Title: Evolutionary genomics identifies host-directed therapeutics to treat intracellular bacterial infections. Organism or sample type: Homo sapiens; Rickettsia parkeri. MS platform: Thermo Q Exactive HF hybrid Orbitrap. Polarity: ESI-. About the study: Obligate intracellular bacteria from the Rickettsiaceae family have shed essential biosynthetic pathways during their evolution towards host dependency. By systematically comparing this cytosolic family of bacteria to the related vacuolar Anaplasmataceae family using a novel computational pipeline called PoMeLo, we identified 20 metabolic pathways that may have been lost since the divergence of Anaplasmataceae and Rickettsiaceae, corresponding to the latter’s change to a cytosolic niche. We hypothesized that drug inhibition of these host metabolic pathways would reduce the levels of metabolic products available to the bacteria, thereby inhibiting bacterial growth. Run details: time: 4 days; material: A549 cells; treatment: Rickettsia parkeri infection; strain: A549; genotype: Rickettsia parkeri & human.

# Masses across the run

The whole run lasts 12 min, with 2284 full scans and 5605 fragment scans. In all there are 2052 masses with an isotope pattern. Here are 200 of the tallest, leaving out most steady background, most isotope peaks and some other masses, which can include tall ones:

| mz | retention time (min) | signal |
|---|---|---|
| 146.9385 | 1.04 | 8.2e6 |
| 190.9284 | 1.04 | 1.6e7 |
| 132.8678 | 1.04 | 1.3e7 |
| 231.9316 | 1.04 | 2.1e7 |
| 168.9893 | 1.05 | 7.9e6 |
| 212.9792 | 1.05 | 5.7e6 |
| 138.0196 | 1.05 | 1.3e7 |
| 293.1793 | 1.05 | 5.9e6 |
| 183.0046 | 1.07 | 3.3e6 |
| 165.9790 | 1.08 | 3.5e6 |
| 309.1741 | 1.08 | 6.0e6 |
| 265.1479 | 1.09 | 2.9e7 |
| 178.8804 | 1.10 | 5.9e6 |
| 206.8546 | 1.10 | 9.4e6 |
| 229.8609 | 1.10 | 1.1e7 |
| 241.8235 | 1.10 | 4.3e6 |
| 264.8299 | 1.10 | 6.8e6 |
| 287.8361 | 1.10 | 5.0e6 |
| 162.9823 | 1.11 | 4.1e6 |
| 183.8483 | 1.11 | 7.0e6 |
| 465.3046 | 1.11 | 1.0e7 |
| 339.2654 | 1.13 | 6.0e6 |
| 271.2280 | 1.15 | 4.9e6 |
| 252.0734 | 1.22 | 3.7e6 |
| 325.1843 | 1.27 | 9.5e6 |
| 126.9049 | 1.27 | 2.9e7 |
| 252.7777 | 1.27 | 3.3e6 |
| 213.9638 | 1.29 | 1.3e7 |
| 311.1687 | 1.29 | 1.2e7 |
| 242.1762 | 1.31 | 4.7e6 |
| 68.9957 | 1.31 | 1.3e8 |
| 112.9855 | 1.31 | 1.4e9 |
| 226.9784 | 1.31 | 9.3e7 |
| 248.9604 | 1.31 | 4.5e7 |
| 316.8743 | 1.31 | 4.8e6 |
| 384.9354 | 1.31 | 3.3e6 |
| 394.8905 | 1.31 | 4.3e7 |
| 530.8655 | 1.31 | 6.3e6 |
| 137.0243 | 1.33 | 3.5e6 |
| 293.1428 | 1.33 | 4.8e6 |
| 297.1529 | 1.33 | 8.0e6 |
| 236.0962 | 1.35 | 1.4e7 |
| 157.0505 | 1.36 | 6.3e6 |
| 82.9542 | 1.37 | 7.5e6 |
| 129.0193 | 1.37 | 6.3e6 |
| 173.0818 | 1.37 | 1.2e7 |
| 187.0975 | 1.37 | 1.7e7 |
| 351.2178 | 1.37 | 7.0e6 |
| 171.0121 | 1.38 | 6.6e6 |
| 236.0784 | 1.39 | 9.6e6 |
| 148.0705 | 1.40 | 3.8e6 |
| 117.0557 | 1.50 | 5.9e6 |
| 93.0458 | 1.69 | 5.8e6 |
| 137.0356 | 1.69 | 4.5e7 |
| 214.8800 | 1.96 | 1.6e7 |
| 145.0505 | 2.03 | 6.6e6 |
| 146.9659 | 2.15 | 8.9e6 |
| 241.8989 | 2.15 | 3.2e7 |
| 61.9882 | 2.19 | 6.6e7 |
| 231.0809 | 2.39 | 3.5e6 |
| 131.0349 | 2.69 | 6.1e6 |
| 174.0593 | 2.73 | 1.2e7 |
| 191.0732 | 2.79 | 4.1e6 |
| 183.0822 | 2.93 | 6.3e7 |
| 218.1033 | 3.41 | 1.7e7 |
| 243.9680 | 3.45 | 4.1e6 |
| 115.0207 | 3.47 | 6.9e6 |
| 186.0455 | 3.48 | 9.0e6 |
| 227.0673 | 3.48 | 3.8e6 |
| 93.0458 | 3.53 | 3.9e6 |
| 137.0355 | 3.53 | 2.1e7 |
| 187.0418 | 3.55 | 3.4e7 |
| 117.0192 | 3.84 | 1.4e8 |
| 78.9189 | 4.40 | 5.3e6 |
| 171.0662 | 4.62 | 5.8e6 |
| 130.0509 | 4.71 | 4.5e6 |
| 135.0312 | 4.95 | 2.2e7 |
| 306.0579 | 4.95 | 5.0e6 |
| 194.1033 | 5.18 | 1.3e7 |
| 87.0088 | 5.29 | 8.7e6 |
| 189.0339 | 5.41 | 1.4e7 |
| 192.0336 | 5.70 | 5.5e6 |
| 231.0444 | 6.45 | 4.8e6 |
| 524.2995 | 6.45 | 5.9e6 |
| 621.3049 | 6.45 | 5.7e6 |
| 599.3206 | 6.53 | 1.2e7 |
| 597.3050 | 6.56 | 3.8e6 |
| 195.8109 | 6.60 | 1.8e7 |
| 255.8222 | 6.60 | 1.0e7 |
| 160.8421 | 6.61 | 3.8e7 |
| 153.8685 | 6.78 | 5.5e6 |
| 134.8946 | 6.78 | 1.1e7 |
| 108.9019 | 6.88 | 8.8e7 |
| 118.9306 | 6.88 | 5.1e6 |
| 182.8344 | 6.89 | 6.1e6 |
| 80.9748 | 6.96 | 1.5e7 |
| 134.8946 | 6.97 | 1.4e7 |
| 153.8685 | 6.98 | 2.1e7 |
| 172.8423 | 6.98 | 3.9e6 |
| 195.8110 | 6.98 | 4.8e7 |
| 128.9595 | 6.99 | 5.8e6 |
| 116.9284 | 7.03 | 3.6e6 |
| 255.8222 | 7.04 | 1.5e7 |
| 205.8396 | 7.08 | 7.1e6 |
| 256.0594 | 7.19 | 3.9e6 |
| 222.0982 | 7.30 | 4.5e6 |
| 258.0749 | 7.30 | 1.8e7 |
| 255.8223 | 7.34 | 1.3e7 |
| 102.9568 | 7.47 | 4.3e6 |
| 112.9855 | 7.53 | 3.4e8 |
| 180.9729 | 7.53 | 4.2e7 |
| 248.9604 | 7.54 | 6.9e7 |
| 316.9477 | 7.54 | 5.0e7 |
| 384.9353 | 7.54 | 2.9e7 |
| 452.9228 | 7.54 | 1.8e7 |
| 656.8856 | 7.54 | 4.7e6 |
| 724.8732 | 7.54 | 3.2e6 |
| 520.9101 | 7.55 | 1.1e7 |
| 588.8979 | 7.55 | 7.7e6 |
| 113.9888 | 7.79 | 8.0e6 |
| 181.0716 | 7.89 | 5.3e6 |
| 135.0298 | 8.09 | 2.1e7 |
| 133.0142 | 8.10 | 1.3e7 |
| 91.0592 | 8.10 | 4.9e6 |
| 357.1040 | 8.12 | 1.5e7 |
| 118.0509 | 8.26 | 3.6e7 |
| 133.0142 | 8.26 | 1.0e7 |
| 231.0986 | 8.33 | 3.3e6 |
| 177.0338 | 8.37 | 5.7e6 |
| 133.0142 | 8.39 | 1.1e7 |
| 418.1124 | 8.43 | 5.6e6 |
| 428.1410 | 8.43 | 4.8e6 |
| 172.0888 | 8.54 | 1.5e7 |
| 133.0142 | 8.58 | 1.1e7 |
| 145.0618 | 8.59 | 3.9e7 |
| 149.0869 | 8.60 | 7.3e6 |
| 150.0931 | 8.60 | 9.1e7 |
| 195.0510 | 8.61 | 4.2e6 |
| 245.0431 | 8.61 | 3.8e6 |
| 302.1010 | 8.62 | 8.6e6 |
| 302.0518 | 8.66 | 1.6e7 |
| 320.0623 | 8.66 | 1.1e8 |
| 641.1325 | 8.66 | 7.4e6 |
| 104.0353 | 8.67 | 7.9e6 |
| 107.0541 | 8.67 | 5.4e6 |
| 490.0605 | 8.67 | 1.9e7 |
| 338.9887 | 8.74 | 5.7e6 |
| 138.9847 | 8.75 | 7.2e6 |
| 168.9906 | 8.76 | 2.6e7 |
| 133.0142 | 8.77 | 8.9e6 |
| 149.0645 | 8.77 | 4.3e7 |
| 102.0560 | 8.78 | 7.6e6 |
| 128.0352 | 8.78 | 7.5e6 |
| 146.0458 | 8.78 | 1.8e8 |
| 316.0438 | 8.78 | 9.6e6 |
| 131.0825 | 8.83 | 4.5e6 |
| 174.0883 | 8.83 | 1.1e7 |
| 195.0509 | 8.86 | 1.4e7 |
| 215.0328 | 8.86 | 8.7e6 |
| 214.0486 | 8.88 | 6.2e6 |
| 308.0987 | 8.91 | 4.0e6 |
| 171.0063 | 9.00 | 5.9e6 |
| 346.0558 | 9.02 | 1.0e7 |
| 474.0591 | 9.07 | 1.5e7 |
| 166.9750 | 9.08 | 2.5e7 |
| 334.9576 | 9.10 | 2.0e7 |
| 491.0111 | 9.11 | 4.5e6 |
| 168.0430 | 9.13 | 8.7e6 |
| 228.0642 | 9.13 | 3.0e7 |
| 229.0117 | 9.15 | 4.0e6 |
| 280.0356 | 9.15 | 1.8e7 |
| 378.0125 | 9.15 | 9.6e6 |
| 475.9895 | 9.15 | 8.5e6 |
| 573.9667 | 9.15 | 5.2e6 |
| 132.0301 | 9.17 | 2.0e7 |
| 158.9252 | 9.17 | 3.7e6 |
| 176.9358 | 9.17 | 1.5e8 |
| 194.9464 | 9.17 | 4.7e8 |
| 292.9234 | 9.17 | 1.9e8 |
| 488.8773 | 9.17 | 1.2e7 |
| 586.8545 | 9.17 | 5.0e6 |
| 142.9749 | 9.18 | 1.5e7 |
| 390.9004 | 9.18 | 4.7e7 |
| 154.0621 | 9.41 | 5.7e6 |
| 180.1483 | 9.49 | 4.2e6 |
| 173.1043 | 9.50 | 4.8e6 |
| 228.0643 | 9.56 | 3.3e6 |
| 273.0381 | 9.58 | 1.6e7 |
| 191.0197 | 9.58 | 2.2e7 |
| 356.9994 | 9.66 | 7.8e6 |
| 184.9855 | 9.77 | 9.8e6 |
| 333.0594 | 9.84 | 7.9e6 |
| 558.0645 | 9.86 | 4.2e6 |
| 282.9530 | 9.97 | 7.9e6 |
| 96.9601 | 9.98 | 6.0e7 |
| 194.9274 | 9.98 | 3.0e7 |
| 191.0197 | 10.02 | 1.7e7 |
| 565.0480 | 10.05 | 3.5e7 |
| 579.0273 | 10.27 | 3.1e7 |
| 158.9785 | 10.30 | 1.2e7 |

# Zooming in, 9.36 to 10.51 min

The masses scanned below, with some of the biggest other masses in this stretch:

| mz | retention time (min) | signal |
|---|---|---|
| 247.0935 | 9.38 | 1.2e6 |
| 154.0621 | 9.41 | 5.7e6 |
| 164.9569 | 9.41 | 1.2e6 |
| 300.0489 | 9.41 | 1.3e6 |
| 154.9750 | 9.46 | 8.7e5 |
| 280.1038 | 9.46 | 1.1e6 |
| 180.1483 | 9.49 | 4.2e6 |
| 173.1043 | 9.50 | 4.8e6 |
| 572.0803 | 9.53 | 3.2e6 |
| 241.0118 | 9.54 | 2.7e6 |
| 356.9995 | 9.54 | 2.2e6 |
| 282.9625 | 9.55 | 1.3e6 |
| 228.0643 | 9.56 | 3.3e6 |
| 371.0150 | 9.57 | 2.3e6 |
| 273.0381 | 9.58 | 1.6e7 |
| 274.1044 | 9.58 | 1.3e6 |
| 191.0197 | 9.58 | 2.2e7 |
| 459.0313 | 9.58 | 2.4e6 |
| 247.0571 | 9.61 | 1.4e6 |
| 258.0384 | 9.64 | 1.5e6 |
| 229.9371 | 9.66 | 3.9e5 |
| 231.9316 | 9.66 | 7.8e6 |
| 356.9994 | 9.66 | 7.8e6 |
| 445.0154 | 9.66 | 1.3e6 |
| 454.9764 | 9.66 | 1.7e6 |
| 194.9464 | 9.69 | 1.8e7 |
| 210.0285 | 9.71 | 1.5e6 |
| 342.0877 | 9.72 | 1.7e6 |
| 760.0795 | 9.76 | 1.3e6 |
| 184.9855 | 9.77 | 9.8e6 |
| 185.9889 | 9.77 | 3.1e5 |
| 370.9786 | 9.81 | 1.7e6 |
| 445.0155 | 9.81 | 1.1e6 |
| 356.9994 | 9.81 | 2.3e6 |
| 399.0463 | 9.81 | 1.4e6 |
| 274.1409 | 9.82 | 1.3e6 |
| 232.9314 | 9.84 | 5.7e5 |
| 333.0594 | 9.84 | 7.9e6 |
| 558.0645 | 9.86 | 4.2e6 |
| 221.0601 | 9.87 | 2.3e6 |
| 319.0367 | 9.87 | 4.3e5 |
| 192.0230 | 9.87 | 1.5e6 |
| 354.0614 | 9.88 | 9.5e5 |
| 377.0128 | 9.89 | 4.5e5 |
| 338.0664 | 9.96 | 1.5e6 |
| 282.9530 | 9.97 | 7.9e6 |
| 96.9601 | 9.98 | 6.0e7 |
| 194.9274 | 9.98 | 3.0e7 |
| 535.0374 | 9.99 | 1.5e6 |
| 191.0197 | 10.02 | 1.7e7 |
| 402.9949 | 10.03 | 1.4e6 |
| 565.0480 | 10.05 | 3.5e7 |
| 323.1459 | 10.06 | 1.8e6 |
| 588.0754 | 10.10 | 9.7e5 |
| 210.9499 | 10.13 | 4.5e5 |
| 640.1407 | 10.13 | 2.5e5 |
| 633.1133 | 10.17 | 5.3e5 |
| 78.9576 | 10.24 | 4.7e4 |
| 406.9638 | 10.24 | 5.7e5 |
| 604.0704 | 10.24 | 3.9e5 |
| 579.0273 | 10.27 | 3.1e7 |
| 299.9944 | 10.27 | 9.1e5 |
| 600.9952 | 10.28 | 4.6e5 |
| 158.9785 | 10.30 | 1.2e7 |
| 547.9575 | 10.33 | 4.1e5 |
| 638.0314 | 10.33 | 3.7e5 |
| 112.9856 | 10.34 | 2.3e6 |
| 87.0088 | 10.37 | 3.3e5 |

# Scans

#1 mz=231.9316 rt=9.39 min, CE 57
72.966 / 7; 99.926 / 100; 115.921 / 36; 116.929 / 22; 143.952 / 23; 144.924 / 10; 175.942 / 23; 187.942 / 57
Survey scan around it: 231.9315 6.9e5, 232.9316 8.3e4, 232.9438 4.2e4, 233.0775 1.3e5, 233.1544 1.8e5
Likely inorganic or metal-containing ion.

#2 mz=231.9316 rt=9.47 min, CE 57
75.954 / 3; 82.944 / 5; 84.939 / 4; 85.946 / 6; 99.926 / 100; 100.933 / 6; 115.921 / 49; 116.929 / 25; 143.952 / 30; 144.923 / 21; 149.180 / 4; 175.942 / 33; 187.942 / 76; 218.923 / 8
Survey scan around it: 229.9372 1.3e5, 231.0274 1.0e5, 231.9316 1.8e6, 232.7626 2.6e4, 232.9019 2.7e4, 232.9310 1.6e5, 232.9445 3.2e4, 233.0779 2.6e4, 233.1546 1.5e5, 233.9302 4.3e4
Likely inorganic or metal-containing ion.

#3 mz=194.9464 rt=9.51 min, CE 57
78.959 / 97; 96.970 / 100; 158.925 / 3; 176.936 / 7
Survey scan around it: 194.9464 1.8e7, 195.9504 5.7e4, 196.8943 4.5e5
Likely inorganic or metal-containing ion.

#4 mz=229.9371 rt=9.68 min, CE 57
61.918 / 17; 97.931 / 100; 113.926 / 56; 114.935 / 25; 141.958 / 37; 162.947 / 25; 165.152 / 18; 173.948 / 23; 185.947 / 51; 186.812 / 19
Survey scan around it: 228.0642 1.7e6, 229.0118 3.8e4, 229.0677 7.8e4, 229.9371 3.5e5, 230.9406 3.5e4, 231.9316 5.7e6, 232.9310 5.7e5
Likely inorganic or metal-containing ion.

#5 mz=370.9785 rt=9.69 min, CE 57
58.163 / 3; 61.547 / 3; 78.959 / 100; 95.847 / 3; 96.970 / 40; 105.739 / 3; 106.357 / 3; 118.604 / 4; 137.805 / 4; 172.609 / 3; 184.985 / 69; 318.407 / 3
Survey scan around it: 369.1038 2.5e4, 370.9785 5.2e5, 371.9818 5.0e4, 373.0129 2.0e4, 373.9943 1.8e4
Composition C6H13O14P2-; not identified further.
Fragment ions:
- 184.985 = C3H6O7P-
- 96.970 = H2O4P-
- 78.959 = O3P-

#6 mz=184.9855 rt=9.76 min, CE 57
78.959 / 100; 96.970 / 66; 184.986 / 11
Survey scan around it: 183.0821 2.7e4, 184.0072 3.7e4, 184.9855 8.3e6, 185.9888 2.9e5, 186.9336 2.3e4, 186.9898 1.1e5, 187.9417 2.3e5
[M-H]- of C3H7O7P; best candidate, uncertain: 3-phosphoglyceric acid, O=C(O)C(O)COP(=O)(O)O.
Candidates for C3H7O7P [M-H]-, with the chance of each:
- 3-phosphoglyceric acid, O=C(O)C(O)COP(=O)(O)O: 0.59
- 2-phosphoglyceric acid, O=C(O)C(CO)OP(=O)(O)O: 0.22
- phosphono 2,3-dihydroxypropanoate, O=C(OP(=O)(O)O)C(O)CO: 0.03
- not listed: 0.16
Fragment ions:
- 184.986 = C3H6O7P- (precursor)
- 96.970 = H2O4P- (C3H4O3 lost)
- 78.959 = O3P-

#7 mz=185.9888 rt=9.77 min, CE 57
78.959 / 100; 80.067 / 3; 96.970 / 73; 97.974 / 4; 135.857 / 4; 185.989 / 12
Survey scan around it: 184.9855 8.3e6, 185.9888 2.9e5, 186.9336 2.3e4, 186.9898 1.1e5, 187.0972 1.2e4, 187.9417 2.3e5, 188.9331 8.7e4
[M-H]- of C3H7O7P; best candidate, uncertain: 3-phosphoglyceric acid, O=C(O)C(O)COP(=O)(O)O. The selected precursor is its M+1 isotope peak.

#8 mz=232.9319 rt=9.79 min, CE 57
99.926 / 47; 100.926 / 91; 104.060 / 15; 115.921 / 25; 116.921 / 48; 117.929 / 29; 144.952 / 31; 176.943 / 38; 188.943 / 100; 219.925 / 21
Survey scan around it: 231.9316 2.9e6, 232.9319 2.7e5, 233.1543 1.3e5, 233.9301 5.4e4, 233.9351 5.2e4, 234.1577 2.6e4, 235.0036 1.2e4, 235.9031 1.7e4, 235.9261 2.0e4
Likely inorganic or metal-containing ion.

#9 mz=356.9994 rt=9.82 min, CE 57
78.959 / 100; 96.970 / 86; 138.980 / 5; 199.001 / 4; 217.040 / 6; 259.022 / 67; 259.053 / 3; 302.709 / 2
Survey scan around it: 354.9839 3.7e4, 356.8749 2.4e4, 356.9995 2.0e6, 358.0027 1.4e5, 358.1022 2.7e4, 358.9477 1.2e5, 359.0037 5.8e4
Composition C6H15O13P2-; not identified further.
Fragment ions:
- 259.022 = C6H12O9P- (H3PO4 lost)
- 199.001 = C4H8O7P-
- 138.980 = C2H4O5P-
- 96.970 = H2O4P-
- 78.959 = O3P-

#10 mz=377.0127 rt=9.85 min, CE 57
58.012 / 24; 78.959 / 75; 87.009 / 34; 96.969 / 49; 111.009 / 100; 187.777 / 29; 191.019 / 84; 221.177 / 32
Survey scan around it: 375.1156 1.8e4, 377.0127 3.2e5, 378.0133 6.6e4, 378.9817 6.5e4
C9H14O14P- fits the precursor's mass; [M-H]- of C9H15O14P. Structure not assigned.
Fragment ions:
- 191.019 = C6H7O7-
- 111.009 = C5H3O3-
- 96.969 = H2O4P-
- 87.009 = C3H3O3-
- 78.959 = O3P-

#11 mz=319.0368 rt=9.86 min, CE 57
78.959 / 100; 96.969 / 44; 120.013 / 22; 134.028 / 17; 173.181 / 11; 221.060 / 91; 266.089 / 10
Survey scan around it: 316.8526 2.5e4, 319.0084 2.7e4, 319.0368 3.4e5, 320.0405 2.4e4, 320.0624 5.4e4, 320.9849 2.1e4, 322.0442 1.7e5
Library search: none. Formula candidates: C7H16N2O8PS- 0.64. If right, neutral C7H17N2O8PS, [M-H]-. If C7H16N2O8PS-: assigned ions: 221.060 C7H13N2O4S-, 134.028 C4H8NO2S-, 120.013 C3H6NO2S-, 96.969 H2O4P-, 78.959 O3P-. Mass differences fit H3PO4 to 221.060.

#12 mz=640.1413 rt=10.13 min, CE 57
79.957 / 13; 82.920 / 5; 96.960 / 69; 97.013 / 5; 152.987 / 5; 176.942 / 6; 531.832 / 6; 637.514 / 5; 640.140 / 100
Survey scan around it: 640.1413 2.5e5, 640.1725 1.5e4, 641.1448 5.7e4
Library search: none. Formula candidates: C39H24F2NO4S- 0.10.

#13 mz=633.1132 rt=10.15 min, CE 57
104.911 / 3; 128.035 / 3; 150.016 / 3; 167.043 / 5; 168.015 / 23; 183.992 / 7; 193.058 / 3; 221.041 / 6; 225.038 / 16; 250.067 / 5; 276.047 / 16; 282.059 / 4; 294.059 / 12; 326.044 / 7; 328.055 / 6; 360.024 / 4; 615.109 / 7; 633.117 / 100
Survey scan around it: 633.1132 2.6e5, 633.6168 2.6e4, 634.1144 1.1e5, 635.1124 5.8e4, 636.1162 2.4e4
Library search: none. No confident formula.

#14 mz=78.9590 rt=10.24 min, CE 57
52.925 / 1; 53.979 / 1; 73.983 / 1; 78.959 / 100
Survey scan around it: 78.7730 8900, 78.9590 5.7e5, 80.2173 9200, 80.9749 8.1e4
Composition O3P-; not identified further. Possibly formed in the source.

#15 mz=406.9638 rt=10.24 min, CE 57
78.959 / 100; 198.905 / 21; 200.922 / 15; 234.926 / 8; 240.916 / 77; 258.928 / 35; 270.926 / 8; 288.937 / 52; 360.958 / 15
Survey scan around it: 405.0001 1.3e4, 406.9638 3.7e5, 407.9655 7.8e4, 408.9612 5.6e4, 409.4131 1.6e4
Likely inorganic or metal-containing ion.

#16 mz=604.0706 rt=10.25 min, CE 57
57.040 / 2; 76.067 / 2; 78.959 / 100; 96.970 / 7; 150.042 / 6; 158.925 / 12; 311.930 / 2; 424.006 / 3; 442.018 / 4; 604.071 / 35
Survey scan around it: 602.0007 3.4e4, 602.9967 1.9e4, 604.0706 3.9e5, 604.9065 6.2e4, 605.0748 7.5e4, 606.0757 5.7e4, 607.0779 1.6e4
[M-H]- of C16H25N5O16P2; probably Guanosine diphosphate mannose, Nc1nc2c(ncn2C2OC(COP(=O)(O)OP(=O)(O)OC3OC(CO)C(O)C(O)C3O)C(O)C2O)c(=O)[nH]1 or a near isomer. Likely class: Purine nucleotides.
Fragment ions:
- 604.071 = C16H24N5O16P2- (precursor)
- 442.018 = C10H14N5O11P2-
- 96.970 = H2O4P-
- 78.959 = O3P-

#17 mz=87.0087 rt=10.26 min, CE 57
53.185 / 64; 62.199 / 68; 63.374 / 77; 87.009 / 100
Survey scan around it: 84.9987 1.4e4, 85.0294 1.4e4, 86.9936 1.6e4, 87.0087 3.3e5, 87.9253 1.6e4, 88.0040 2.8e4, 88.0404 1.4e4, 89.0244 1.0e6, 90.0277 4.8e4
Ion formula probably C3H3O3-. This scan alone may not settle the call. Much of the strong signal is not assigned to this ion.

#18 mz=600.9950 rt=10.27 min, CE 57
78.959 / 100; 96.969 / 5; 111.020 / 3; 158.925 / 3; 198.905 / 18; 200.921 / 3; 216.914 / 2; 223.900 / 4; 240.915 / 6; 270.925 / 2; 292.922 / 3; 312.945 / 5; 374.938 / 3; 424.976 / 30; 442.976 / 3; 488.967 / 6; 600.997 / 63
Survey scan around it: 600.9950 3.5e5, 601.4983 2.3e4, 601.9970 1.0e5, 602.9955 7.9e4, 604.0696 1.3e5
Likely inorganic or metal-containing ion.

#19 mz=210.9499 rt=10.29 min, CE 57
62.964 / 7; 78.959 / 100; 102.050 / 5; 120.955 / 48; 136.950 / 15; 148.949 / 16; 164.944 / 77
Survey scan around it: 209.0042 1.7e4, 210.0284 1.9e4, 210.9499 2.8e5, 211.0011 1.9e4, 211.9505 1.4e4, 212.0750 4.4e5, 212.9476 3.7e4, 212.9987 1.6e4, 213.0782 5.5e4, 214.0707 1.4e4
Likely inorganic or metal-containing ion.

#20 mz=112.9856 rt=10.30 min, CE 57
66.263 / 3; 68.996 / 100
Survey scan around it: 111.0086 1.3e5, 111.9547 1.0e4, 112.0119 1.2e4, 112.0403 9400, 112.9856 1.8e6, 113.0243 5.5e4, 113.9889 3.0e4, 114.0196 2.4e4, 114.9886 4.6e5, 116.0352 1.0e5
[M-H]- of C2HF3O2; best candidate, uncertain: Trifluoroacetic acid, O=C(O)C(F)(F)F. Likely class: Carboxylic acids and derivatives. This scan alone may not settle the call.
Candidates for C2HF3O2 [M-H]-, with the chance of each:
- Trifluoroacetic acid, O=C(O)C(F)(F)F: 0.51
- 2,2-difluoro-2-hydroxyacetyl fluoride, O=C(F)C(O)(F)F: 0.08
- 3,3,4-trifluorodioxetane, FC1OOC1(F)F: 0.03
- not listed: 0.38
Fragment ions:
- 68.996 = CF3- (CO2 lost)

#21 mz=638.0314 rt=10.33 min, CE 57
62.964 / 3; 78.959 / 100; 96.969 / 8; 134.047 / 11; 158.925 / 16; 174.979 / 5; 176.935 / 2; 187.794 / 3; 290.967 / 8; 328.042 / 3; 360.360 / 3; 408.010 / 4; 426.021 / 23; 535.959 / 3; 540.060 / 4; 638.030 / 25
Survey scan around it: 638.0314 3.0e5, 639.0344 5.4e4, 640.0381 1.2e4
C15H23N5O17P3-; most likely C15H24N5O17P3 as [M-H]-. No structure assigned. Likely class: Purine nucleotides.
Candidates for C15H24N5O17P3 [M-H]-, with the chance of each:
- Nc1ncnc2c1ncn2C1OC(COP(=O)(O)OP(=O)(O)OCC2OC(O)C(O)C2O)C(O)C1OP(=O)(O)O: 0.06
- ADP-ribose 1''-phosphate, Nc1ncnc2c1ncn2C1OC(COP(=O)(O)OP(=O)(O)OCC2OC(OP(=O)(O)O)C(O)C2O)C(O)C1O: 0.04
- ADP-ribose 2'-phosphate, Nc1ncnc2c1ncn2C1OC(COP(=O)(O)OP(=O)(O)OC2OC(CO)C(O)C2O)C(O)C1OP(=O)(O)O: 0.04
- not listed: 0.86
Fragment ions:
- 638.030 = C15H23N5O17P3- (precursor)
- 290.967 = C5H9O10P2-
- 134.047 = C5H4N5-
- 96.969 = H2O4P-
- 78.959 = O3P-

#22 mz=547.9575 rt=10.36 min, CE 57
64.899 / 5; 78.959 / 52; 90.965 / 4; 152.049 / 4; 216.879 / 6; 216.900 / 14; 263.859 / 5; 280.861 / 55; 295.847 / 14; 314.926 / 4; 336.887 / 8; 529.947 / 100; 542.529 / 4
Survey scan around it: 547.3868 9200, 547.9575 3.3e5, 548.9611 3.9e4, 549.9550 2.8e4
Likely inorganic or metal-containing ion.

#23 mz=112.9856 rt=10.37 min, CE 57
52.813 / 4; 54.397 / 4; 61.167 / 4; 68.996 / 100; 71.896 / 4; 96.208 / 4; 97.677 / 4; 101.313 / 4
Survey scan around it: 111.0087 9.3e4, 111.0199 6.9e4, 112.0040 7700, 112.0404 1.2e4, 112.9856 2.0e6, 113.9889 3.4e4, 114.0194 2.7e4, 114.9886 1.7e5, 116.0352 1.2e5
Likely Trifluoroacetic acid, O=C(O)C(F)(F)F (C2HF3O2, [M-H]-). This scan alone may not settle the call.
Candidates for C2HF3O2 [M-H]-, with the chance of each:
- Trifluoroacetic acid, O=C(O)C(F)(F)F: 0.76
- not listed: 0.24
Fragment ions:
- 68.996 = CF3- (CO2 lost)

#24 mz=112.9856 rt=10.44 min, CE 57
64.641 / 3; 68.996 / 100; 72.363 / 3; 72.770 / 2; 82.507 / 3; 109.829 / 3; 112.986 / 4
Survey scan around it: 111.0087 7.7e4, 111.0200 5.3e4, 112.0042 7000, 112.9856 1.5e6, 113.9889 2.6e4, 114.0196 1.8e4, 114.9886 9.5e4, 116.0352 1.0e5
Likely Trifluoroacetic acid, O=C(O)C(F)(F)F (C2HF3O2, [M-H]-). Likely class: Carboxylic acids and derivatives. This scan alone may not settle the call.
Candidates for C2HF3O2 [M-H]-, with the chance of each:
- Trifluoroacetic acid, O=C(O)C(F)(F)F: 0.76
- not listed: 0.24
Fragment ions:
- 112.986 = C2F3O2- (precursor)
- 68.996 = CF3- (CO2 lost)

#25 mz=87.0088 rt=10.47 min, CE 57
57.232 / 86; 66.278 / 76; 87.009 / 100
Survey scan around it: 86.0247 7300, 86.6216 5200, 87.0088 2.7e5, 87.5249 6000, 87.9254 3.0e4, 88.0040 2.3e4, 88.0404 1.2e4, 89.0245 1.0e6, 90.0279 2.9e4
Ion formula probably C3H3O3-. This scan alone may not settle the call. Much of the strong signal is not assigned to this ion.

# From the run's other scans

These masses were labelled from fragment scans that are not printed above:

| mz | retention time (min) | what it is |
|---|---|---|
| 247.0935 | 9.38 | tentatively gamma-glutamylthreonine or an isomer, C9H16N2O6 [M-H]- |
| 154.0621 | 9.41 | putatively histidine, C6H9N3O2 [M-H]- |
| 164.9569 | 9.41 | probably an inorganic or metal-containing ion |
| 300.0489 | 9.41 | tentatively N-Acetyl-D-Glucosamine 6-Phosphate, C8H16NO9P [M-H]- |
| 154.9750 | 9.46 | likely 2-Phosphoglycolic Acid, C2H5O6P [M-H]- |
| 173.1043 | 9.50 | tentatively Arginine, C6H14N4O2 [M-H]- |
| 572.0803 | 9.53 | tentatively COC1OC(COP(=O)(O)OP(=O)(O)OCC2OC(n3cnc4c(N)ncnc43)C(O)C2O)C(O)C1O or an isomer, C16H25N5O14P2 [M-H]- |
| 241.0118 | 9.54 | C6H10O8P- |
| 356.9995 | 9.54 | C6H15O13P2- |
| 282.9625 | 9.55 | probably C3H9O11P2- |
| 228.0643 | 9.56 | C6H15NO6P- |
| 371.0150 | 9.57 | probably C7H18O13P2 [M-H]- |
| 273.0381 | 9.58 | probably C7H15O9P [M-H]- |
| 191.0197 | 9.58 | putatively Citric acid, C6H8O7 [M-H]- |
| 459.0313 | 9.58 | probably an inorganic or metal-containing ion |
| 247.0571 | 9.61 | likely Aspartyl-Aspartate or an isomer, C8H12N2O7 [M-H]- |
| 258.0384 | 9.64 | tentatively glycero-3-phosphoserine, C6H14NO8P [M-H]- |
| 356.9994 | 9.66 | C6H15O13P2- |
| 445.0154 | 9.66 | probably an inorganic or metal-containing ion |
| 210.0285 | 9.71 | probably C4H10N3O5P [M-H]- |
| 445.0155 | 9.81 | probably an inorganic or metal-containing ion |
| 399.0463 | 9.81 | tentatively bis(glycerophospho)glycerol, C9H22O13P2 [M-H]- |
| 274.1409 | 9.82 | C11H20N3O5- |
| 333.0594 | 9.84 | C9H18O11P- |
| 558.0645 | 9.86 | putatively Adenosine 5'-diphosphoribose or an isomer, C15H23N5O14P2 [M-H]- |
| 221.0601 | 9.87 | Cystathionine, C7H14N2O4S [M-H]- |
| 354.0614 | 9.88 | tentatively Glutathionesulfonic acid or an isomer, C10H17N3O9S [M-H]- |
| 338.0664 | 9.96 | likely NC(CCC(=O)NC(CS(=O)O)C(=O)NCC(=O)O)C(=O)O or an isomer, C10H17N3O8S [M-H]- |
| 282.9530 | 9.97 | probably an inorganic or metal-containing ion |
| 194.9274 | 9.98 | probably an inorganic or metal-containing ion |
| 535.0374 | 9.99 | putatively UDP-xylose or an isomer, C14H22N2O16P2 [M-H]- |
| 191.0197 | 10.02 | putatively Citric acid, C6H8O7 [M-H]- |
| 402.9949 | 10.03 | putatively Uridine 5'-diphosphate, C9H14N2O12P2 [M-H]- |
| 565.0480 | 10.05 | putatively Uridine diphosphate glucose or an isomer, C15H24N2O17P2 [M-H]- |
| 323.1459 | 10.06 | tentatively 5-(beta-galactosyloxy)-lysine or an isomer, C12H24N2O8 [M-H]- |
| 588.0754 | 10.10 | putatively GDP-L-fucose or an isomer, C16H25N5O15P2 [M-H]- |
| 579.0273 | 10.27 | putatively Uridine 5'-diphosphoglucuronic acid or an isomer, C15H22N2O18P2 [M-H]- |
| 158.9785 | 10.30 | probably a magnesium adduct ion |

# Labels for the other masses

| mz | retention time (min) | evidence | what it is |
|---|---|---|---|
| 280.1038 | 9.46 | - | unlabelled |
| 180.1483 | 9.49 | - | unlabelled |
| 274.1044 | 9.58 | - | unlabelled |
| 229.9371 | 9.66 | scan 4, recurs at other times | probably an inorganic or metal-containing ion (perhaps background, or a peak's tail) |
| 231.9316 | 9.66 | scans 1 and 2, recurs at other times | probably an inorganic or metal-containing ion (perhaps background, or a peak's tail) |
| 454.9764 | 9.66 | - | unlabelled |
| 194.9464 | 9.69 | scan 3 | probably an inorganic or metal-containing ion |
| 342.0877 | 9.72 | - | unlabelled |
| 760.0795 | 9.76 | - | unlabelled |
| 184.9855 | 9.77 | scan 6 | tentatively 3-phosphoglyceric acid, C3H7O7P [M-H]- |
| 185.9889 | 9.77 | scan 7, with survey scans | probably an isotope peak of 184.9855 |
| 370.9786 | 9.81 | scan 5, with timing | probably [2M-H]- of the molecule that gives 184.9855 (tentatively 3-phosphoglyceric acid) |
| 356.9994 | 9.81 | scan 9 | C6H15O13P2- |
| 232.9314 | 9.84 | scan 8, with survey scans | probably an isotope peak of 231.9316 |
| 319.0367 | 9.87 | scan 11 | unlabelled |
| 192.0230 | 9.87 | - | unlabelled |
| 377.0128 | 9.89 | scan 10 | probably C9H15O14P [M-H]- |
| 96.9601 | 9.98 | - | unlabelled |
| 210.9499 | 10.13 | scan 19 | probably an inorganic or metal-containing ion |
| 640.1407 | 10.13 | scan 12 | unlabelled |
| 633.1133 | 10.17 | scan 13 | unlabelled |
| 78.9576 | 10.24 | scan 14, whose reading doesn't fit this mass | unlabelled |
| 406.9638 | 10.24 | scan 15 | probably an inorganic or metal-containing ion |
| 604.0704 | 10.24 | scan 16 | likely Guanosine diphosphate mannose or an isomer, C16H25N5O16P2 [M-H]- |
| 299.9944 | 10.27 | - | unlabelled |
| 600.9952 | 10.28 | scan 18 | probably an inorganic or metal-containing ion |
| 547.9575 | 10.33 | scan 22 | probably an inorganic or metal-containing ion |
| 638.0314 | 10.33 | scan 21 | probably C15H24N5O17P3 [M-H]- |
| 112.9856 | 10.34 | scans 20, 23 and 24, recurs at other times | likely Trifluoroacetic acid, C2HF3O2 [M-H]-, usually a lab contaminant (perhaps background, or a peak's tail) |
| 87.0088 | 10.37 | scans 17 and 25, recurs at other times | tentatively C3H3O3- (the spectrum may be mixed) (perhaps background, or a peak's tail) |

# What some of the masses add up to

- At 9.77 min, 2 masses probably come from one molecule, tentatively 3-phosphoglyceric acid (C3H7O7P): 184.9855 [M-H]- and 370.9786 [2M-H]-.